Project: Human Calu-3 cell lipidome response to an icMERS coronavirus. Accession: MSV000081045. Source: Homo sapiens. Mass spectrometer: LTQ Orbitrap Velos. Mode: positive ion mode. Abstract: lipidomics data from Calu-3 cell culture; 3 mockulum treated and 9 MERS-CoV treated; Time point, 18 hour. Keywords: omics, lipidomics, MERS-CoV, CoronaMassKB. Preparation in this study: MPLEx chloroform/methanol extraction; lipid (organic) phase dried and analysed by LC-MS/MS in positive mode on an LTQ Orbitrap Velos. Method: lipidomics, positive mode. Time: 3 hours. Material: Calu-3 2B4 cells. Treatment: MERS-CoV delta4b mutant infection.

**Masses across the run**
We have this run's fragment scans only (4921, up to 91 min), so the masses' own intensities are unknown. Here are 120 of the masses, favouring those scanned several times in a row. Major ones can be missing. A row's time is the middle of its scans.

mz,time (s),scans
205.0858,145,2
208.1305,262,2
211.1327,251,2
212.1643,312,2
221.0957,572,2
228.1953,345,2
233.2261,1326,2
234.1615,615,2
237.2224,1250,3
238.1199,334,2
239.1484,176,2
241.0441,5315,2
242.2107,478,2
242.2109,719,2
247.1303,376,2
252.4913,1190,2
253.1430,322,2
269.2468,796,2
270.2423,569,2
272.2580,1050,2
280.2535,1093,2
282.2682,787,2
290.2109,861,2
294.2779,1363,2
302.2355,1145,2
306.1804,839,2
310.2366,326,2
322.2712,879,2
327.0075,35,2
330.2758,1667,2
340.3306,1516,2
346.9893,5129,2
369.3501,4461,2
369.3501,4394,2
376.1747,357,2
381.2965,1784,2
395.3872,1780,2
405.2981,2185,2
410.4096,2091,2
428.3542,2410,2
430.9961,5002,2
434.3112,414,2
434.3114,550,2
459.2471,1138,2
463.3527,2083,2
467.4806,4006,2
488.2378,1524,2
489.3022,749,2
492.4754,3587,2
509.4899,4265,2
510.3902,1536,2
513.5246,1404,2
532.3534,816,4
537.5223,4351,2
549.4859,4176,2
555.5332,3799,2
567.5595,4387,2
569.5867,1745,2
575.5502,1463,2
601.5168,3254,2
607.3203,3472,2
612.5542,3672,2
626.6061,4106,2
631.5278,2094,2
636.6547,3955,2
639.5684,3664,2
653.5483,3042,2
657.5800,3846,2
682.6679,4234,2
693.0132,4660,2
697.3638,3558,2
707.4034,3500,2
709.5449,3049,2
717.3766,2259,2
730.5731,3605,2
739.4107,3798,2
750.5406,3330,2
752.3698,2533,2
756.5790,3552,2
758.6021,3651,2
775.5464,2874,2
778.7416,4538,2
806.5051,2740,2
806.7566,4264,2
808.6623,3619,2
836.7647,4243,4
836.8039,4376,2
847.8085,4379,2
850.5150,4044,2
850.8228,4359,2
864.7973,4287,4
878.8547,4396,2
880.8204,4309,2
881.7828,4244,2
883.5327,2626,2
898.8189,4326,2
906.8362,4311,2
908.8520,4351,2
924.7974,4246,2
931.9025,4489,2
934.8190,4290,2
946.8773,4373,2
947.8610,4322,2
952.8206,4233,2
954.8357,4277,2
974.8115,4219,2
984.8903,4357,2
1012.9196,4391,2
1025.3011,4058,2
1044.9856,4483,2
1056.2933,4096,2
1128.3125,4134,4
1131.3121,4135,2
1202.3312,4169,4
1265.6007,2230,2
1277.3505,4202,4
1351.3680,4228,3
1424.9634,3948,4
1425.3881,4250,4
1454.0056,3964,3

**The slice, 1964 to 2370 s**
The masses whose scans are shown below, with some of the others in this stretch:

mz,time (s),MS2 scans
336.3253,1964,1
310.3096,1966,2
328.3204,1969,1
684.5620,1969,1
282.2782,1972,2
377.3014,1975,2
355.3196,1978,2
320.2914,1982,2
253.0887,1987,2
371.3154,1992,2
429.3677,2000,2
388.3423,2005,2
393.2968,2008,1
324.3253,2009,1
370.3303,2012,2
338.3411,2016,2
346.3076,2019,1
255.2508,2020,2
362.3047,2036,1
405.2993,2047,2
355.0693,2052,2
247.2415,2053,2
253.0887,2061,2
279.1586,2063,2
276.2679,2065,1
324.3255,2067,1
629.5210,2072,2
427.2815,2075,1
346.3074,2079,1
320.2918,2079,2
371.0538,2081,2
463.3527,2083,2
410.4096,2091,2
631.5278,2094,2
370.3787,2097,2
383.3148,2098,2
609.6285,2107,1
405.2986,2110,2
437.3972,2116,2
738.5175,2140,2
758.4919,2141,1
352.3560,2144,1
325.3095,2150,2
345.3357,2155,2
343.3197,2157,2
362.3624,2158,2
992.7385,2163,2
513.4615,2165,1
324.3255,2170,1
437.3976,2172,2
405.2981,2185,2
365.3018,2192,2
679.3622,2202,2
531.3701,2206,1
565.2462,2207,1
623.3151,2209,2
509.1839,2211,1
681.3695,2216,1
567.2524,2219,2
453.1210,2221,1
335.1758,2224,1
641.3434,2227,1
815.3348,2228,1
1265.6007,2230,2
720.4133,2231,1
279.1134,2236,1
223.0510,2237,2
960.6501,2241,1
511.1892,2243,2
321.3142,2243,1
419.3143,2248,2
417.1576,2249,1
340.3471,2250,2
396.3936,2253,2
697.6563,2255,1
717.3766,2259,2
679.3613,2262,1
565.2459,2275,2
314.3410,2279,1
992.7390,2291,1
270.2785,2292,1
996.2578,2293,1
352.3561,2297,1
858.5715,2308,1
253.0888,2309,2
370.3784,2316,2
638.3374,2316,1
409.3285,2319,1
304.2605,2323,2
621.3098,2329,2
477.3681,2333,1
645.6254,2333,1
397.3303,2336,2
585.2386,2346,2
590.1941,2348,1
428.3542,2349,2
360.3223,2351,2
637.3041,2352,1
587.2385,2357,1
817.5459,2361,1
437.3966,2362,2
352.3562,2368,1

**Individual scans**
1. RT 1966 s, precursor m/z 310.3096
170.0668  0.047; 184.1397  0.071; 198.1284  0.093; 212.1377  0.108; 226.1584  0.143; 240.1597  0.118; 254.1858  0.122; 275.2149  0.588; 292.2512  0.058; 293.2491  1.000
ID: Ion formula probably C20H40NO+. Some main peaks are unassigned, so the spectrum may be mixed.

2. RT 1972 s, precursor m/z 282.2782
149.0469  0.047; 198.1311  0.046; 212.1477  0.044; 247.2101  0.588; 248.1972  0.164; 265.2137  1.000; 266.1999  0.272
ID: Ion formula probably C18H36NO+. Some main peaks are unassigned, so the spectrum may be mixed.

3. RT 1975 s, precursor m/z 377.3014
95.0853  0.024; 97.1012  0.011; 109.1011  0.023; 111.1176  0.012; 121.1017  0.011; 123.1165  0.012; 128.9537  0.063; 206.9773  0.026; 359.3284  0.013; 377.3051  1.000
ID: Composition C22H42NaO3+; not identified further. Another ion of the same compound would help confirm this.

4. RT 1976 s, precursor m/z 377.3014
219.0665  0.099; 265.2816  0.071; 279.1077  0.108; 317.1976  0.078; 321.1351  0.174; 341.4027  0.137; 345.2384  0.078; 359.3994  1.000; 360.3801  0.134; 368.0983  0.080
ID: Composition C22H42NaO3+; not identified further. Another ion of the same compound would help confirm this. Some main peaks are unassigned, so the spectrum may be mixed.

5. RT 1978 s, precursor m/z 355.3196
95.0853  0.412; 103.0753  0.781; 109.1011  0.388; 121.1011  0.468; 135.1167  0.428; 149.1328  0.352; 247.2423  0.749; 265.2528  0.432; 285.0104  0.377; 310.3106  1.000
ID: Composition C22H43O3+; not identified further. Estimated probability 0.96. Class: Fatty Acyls.
Fragment ions:
265.2528: C18H33O+
149.1328: C11H17+
135.1167: C10H15+
121.1011: C9H13+
109.1011: C8H13+
103.0753: C5H11O2+
95.0853: C7H11+

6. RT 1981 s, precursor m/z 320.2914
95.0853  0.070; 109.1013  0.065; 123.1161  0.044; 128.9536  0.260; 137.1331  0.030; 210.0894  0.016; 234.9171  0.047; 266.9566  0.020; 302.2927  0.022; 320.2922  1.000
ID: Ion formula probably C19H39NNaO+. Another ion of the same compound would help confirm this.

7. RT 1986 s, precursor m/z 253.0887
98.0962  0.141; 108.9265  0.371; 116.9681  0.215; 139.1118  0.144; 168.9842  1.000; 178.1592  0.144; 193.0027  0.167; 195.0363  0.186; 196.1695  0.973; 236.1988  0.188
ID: By mass alone: 139.1118 C9H15O+. Formula: undetermined. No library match.

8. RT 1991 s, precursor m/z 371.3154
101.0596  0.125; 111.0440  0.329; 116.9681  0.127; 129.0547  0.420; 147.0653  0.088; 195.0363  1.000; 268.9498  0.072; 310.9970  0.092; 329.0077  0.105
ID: Composition C22H43O4+; not identified further. Some main peaks are unassigned, so the spectrum may be mixed.

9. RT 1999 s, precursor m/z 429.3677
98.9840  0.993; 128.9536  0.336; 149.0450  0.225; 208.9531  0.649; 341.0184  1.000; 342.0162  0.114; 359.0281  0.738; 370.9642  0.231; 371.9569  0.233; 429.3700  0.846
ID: Reads as siloxane background ion. Estimated probability 0.95.

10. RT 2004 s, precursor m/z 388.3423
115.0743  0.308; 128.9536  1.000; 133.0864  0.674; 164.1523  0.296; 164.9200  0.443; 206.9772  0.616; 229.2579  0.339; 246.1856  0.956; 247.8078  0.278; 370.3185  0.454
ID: Ion formula probably C22H46NO4+. This scan alone may not settle the call.

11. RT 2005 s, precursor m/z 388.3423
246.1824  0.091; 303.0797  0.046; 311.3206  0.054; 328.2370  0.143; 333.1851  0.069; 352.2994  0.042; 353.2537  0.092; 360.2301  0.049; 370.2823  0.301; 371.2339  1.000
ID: Ion formula probably C22H46NO4+. This scan alone may not settle the call. Some main peaks are unassigned, so the spectrum may be mixed.

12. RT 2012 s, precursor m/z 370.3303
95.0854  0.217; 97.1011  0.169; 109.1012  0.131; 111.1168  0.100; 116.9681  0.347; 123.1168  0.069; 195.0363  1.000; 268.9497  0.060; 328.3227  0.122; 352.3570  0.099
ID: Ion formula probably C22H44NO3+. This scan alone may not settle the call. Some main peaks are unassigned, so the spectrum may be mixed.

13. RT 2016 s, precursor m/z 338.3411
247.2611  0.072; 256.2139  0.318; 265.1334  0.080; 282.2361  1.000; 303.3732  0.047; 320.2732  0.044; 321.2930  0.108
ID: Composition C22H44NO+; not identified further. This scan alone may not settle the call. Some main peaks are unassigned, so the spectrum may be mixed.

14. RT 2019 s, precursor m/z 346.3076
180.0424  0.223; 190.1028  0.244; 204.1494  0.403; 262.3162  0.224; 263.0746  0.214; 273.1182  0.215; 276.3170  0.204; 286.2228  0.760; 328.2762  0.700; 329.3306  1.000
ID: Ion formula probably C21H41NNaO+. Another ion of the same compound would help confirm this. Some main peaks are unassigned, so the spectrum may be mixed.

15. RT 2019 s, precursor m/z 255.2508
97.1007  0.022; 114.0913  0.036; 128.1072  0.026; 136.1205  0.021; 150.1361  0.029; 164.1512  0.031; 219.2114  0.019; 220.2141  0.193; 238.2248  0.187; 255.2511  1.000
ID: Composition C16H32NO+; not identified further. The selected precursor is its M+1 isotope peak.

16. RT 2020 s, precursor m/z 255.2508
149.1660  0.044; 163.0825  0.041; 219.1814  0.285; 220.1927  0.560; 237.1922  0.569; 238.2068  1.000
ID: Ion formula probably C16H32NO+. The selected precursor is its M+1 isotope peak.

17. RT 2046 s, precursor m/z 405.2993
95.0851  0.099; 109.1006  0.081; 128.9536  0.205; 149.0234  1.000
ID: Ion formula probably C25H41O4+. Estimated probability 0.73. Class: Benzene and substituted derivatives. This scan alone may not settle the call.
Fragment ions:
149.0234: C8H5O3+
109.1006: C8H13+
95.0851: C7H11+

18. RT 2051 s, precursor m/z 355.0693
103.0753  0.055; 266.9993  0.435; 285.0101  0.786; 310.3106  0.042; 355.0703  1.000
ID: Reads as siloxane background ion. Estimated probability 0.95.

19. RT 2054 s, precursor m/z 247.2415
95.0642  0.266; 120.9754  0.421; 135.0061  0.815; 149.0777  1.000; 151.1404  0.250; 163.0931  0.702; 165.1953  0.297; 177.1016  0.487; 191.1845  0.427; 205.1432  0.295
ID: Composition C18H31+; not identified further. This scan alone may not settle the call. Some main peaks are unassigned, so the spectrum may be mixed.

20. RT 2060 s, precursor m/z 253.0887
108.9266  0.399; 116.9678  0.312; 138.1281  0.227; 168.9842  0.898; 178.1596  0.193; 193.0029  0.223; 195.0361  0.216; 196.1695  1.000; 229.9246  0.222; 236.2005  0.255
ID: Formula: undetermined. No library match.

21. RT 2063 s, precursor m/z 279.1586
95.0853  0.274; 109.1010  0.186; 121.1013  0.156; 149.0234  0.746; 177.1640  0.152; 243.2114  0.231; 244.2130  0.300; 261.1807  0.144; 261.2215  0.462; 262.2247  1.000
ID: Ion C16H23O4+, likely [M+H]+ of C16H22O4; structure open.

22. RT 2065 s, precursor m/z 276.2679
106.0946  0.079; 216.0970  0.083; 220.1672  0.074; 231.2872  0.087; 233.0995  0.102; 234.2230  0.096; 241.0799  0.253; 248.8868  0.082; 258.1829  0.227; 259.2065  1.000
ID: Composition C19H34N+; not identified further. This scan alone may not settle the call. Some main peaks are unassigned, so the spectrum may be mixed.

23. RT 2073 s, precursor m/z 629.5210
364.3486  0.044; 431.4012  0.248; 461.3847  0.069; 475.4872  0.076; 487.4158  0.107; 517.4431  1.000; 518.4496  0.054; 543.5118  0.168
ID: Candidate ion formulas, none certain: C39H69N2O4+, score 0.12. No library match.

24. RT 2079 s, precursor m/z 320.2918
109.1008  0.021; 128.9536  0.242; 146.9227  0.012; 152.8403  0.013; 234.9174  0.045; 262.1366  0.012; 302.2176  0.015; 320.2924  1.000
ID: Composition C19H39NNaO+; not identified further. Another ion of the same compound would help confirm this.

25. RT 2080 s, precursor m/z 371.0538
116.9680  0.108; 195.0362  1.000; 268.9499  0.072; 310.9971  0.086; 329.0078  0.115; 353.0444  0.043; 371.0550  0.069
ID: Reads as metal adduct ion. This scan alone may not settle the call. Estimated probability 0.75.

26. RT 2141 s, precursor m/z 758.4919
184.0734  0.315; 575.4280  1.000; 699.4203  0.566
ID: Tentatively the lipid PC 30:1;O2 (C38H74NO10P, [M+Na]+). Estimated probability 0.92.
Fragment ions:
699.4203: C35H65NaO10P+
575.4280: C33H60NaO6+

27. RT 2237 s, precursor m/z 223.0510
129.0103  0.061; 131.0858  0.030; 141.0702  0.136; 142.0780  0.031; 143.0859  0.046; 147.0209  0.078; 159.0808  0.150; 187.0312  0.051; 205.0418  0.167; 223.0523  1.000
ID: Ion formula probably C12H12ClO2+. This spectrum alone may not be enough to confirm it. Estimated probability 0.57.
Fragment ions:
223.0523: C12H12ClO2+ precursor
205.0418: C12H10ClO+
187.0312: C12H8Cl+
159.0808: C11H11O+
147.0209: C6H8ClO2+
143.0859: C11H11+
142.0780: C11H10+•
141.0702: C11H9+
131.0858: C10H11+
129.0103: C6H6ClO+

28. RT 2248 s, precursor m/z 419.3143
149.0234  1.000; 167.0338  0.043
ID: Ion C26H43O4+, likely [M+H]+ of C26H42O4; structure open. Estimated probability 0.82. Class: Benzene and substituted derivatives.
Fragment ions:
167.0338: C8H7O4+
149.0234: C8H5O3+
Candidates for C26H42O4 [M+H]+, with the chance of each:
Diisononyl phthalate, CC(C)CCCCCCOC(=O)c1ccccc1C(=O)OCCCCCCC(C)C, p=13%
Octyl decyl phthalate, CCCCCCCCCCOC(=O)c1ccccc1C(=O)OCCCCCCCC, p=7%
Dinonyl phthalate, CCCCCCCCCOC(=O)c1ccccc1C(=O)OCCCCCCCCC, p=7%
1-O-dodecyl 2-O-(4-methylpentyl) benzene-1,2-dicarboxylate, CCCCCCCCCCCCOC(=O)c1ccccc1C(=O)OCCCC(C)C, p=6%
1-O-heptyl 2-O-(9-methyldecyl) benzene-1,2-dicarboxylate, CCCCCCCOC(=O)c1ccccc1C(=O)OCCCCCCCCC(C)C, p=4%
something else, p=63%

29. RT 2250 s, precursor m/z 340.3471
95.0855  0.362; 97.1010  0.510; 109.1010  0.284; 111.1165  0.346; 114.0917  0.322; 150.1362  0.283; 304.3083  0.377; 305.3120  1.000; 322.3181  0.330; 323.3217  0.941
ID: Losses from the precursor: NH3 to 323.3217, H2O + NH3 to 305.3120. By mass alone: 114.0917 C6H12NO+, 111.1165 C8H15+, 109.1010 C8H13+, 97.1010 C7H13+, 95.0855 C7H11+. Formula: undetermined. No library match.

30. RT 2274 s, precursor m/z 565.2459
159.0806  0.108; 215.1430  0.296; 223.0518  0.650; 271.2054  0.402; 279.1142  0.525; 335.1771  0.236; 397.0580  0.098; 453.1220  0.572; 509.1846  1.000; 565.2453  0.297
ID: Ion formula probably C29H43O7P2+. Estimated probability 0.58.
Fragment ions:
565.2453: C29H43O7P2+ precursor
509.1846: C25H35O7P2+
453.1220: C21H27O7P2+
335.1771: C19H28O3P+
279.1142: C15H20O3P+
271.2054: C19H27O+
223.0518: C11H12O3P+
215.1430: C15H19O+
159.0806: C11H11O+

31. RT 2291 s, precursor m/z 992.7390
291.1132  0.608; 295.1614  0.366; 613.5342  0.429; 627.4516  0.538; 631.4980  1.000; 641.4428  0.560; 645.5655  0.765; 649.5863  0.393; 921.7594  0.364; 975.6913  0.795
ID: Ion formula probably C57H102NO12+. This scan alone may not settle the call.

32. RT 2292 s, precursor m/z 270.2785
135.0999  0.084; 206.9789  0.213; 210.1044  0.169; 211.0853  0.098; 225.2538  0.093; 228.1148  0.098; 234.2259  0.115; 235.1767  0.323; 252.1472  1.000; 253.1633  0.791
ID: Ion formula probably C17H36NO+. This scan alone may not settle the call. Some main peaks are unassigned, so the spectrum may be mixed.

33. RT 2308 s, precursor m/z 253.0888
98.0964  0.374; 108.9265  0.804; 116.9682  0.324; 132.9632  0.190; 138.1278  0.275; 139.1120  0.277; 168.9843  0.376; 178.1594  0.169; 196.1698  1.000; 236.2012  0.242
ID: By mass alone: 139.1120 C9H15O+. Formula: undetermined. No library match.

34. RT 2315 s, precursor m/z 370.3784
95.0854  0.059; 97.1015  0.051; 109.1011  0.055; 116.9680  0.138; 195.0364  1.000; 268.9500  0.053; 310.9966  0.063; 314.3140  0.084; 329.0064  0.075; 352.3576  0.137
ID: By mass alone: 109.1011 C8H13+, 97.1015 C7H13+, 95.0854 C7H11+. Formula: undetermined. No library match.

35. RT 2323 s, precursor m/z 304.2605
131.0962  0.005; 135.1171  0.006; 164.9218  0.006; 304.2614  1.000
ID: Composition C18H35NNaO+; not identified further. Another ion of the same compound would help confirm this.

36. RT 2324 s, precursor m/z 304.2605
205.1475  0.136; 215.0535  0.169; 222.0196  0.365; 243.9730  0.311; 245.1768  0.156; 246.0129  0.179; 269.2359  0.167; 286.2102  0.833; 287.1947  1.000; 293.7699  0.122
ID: Composition C18H35NNaO+; not identified further. Another ion of the same compound would help confirm this. Some main peaks are unassigned, so the spectrum may be mixed.

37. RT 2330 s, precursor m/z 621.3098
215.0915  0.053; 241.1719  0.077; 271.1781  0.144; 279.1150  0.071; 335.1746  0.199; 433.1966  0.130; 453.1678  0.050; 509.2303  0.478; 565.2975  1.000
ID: Composition C33H51O7P2+; not identified further. This scan alone may not settle the call. Some main peaks are unassigned, so the spectrum may be mixed.

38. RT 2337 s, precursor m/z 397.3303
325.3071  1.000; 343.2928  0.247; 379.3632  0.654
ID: Ion formula probably C24H45O4+. This scan alone may not settle the call.

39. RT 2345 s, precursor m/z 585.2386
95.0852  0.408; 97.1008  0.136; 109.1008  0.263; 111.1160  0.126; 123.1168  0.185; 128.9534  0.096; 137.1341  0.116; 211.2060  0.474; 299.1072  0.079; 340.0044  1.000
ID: By mass alone: 123.1168 C9H15+, 109.1008 C8H13+, 97.1008 C7H13+, 95.0852 C7H11+. Formula: undetermined. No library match.

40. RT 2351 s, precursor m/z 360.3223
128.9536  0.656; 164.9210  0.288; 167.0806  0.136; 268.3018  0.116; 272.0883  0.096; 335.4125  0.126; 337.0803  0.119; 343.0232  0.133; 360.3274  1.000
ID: Ion formula probably C22H43NNaO+. Another ion of the same compound would help confirm this.

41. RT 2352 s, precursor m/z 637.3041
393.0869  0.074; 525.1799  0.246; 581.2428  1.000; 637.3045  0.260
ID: Losses from the precursor: C4H8 to 581.2428. Candidate ion formulas, none certain: C29H49O15+, score 0.80. Top candidate: [M+H]+ of C29H48O15. If C29H49O15+: fragments: 581.2428 C25H41O15+, 525.1799 C21H33O15+, 393.0869 C11H21O15+. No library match.

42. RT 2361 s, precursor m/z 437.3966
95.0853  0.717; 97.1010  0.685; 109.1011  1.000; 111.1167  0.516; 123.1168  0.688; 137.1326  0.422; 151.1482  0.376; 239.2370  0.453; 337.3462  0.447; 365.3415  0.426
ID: Ion formula probably C28H53O3+. Estimated probability 0.72.
Fragment ions:
365.3415: C24H45O2+
337.3462: C23H45O+
239.2370: C16H31O+
151.1482: C11H19+
137.1326: C10H17+
123.1168: C9H15+
111.1167: C8H15+
109.1011: C8H13+
97.1010: C7H13+
95.0853: C7H11+

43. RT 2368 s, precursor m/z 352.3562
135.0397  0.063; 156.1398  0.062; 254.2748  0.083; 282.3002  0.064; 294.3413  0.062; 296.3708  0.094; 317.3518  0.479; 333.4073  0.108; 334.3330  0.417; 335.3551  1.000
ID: Ion formula probably C23H46NO+.

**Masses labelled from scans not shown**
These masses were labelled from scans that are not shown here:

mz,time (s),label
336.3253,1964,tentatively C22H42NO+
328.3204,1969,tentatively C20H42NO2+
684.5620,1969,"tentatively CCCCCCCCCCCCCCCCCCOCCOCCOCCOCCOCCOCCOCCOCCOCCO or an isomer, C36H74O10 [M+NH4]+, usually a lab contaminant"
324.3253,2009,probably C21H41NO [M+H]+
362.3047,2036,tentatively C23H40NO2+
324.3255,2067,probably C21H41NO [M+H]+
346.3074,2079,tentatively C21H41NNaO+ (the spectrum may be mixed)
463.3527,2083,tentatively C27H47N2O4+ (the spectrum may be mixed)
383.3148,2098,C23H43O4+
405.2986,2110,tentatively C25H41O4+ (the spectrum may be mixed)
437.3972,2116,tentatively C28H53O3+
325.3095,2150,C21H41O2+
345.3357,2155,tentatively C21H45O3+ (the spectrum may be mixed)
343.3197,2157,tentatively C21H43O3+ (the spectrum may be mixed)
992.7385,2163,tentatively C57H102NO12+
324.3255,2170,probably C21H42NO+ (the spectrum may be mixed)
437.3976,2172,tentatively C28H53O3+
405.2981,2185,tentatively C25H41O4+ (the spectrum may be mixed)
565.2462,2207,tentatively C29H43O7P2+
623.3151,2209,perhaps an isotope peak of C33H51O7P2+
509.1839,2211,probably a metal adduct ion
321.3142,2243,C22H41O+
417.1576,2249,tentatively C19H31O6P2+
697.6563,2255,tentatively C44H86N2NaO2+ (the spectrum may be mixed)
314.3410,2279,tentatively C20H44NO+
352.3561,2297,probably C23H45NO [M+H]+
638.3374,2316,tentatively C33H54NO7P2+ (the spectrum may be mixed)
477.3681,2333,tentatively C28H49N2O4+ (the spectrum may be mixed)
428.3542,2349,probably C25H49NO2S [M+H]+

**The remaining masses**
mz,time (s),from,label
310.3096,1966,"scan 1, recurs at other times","tentatively C20H40NO+ (the spectrum may be mixed) (perhaps background, or a peak's tail)"
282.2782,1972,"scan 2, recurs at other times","tentatively C18H36NO+ (the spectrum may be mixed) (perhaps background, or a peak's tail)"
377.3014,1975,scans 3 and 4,probably C22H42NaO3+
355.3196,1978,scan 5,C22H43O3+
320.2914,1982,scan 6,tentatively C19H39NNaO+
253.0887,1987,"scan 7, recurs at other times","unlabelled (perhaps background, or a peak's tail)"
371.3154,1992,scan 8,probably C22H43O4+ (the spectrum may be mixed)
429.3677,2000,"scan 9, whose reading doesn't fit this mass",unlabelled
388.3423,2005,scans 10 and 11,tentatively C22H46NO4+
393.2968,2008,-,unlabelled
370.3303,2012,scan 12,tentatively C22H44NO3+ (the spectrum may be mixed)
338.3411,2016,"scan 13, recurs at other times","probably C22H44NO+ (the spectrum may be mixed) (perhaps background, or a peak's tail)"
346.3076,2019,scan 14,tentatively C21H41NNaO+ (the spectrum may be mixed)
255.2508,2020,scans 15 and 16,perhaps an isotope peak of C16H32NO+
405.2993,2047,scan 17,tentatively C25H41O4+
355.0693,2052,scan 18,probably a siloxane background ion
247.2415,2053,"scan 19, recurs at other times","probably C18H31+ (the spectrum may be mixed) (perhaps background, or a peak's tail)"
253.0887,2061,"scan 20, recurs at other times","unlabelled (perhaps background, or a peak's tail)"
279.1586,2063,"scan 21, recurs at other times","probably C16H22O4 [M+H]+ (perhaps background, or a peak's tail)"
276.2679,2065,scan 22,probably C19H34N+ (the spectrum may be mixed)
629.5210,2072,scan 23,unlabelled
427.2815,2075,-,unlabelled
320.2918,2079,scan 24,probably C19H39NNaO+
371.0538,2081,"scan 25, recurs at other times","probably a metal adduct ion (perhaps background, or a peak's tail)"
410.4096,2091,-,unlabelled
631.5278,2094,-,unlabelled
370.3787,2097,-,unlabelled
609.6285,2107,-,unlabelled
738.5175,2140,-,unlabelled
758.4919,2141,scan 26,"tentatively PC 30:1;O2, C38H74NO10P [M+Na]+"
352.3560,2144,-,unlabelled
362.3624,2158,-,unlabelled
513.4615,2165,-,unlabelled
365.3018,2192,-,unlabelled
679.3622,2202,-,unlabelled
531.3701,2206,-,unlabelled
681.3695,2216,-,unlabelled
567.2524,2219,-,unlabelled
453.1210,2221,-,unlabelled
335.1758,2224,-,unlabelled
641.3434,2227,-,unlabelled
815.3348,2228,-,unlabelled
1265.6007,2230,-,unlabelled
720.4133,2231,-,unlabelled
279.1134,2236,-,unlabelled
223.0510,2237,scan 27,tentatively C12H12ClO2+
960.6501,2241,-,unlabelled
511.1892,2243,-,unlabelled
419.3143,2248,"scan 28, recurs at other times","probably C26H42O4 [M+H]+ (perhaps background, or a peak's tail)"
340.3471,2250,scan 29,unlabelled
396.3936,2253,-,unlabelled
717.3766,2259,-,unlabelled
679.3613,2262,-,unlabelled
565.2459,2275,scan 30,tentatively C29H43O7P2+
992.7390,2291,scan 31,tentatively C57H102NO12+
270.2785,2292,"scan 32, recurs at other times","tentatively C17H36NO+ (the spectrum may be mixed) (perhaps background, or a peak's tail)"
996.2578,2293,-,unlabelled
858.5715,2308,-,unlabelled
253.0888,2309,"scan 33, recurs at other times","unlabelled (perhaps background, or a peak's tail)"
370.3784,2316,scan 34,unlabelled
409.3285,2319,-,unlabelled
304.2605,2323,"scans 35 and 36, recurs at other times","probably C18H35NNaO+ (perhaps background, or a peak's tail)"
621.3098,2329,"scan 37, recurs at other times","probably C33H51O7P2+ (the spectrum may be mixed) (perhaps background, or a peak's tail)"
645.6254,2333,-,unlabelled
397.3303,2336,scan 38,tentatively C24H45O4+
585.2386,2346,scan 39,unlabelled
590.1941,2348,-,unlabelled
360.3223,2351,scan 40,tentatively C22H43NNaO+
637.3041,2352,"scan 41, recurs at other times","unlabelled (perhaps background, or a peak's tail)"
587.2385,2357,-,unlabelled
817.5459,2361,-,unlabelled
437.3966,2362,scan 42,tentatively C28H53O3+
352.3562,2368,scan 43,tentatively C23H46NO+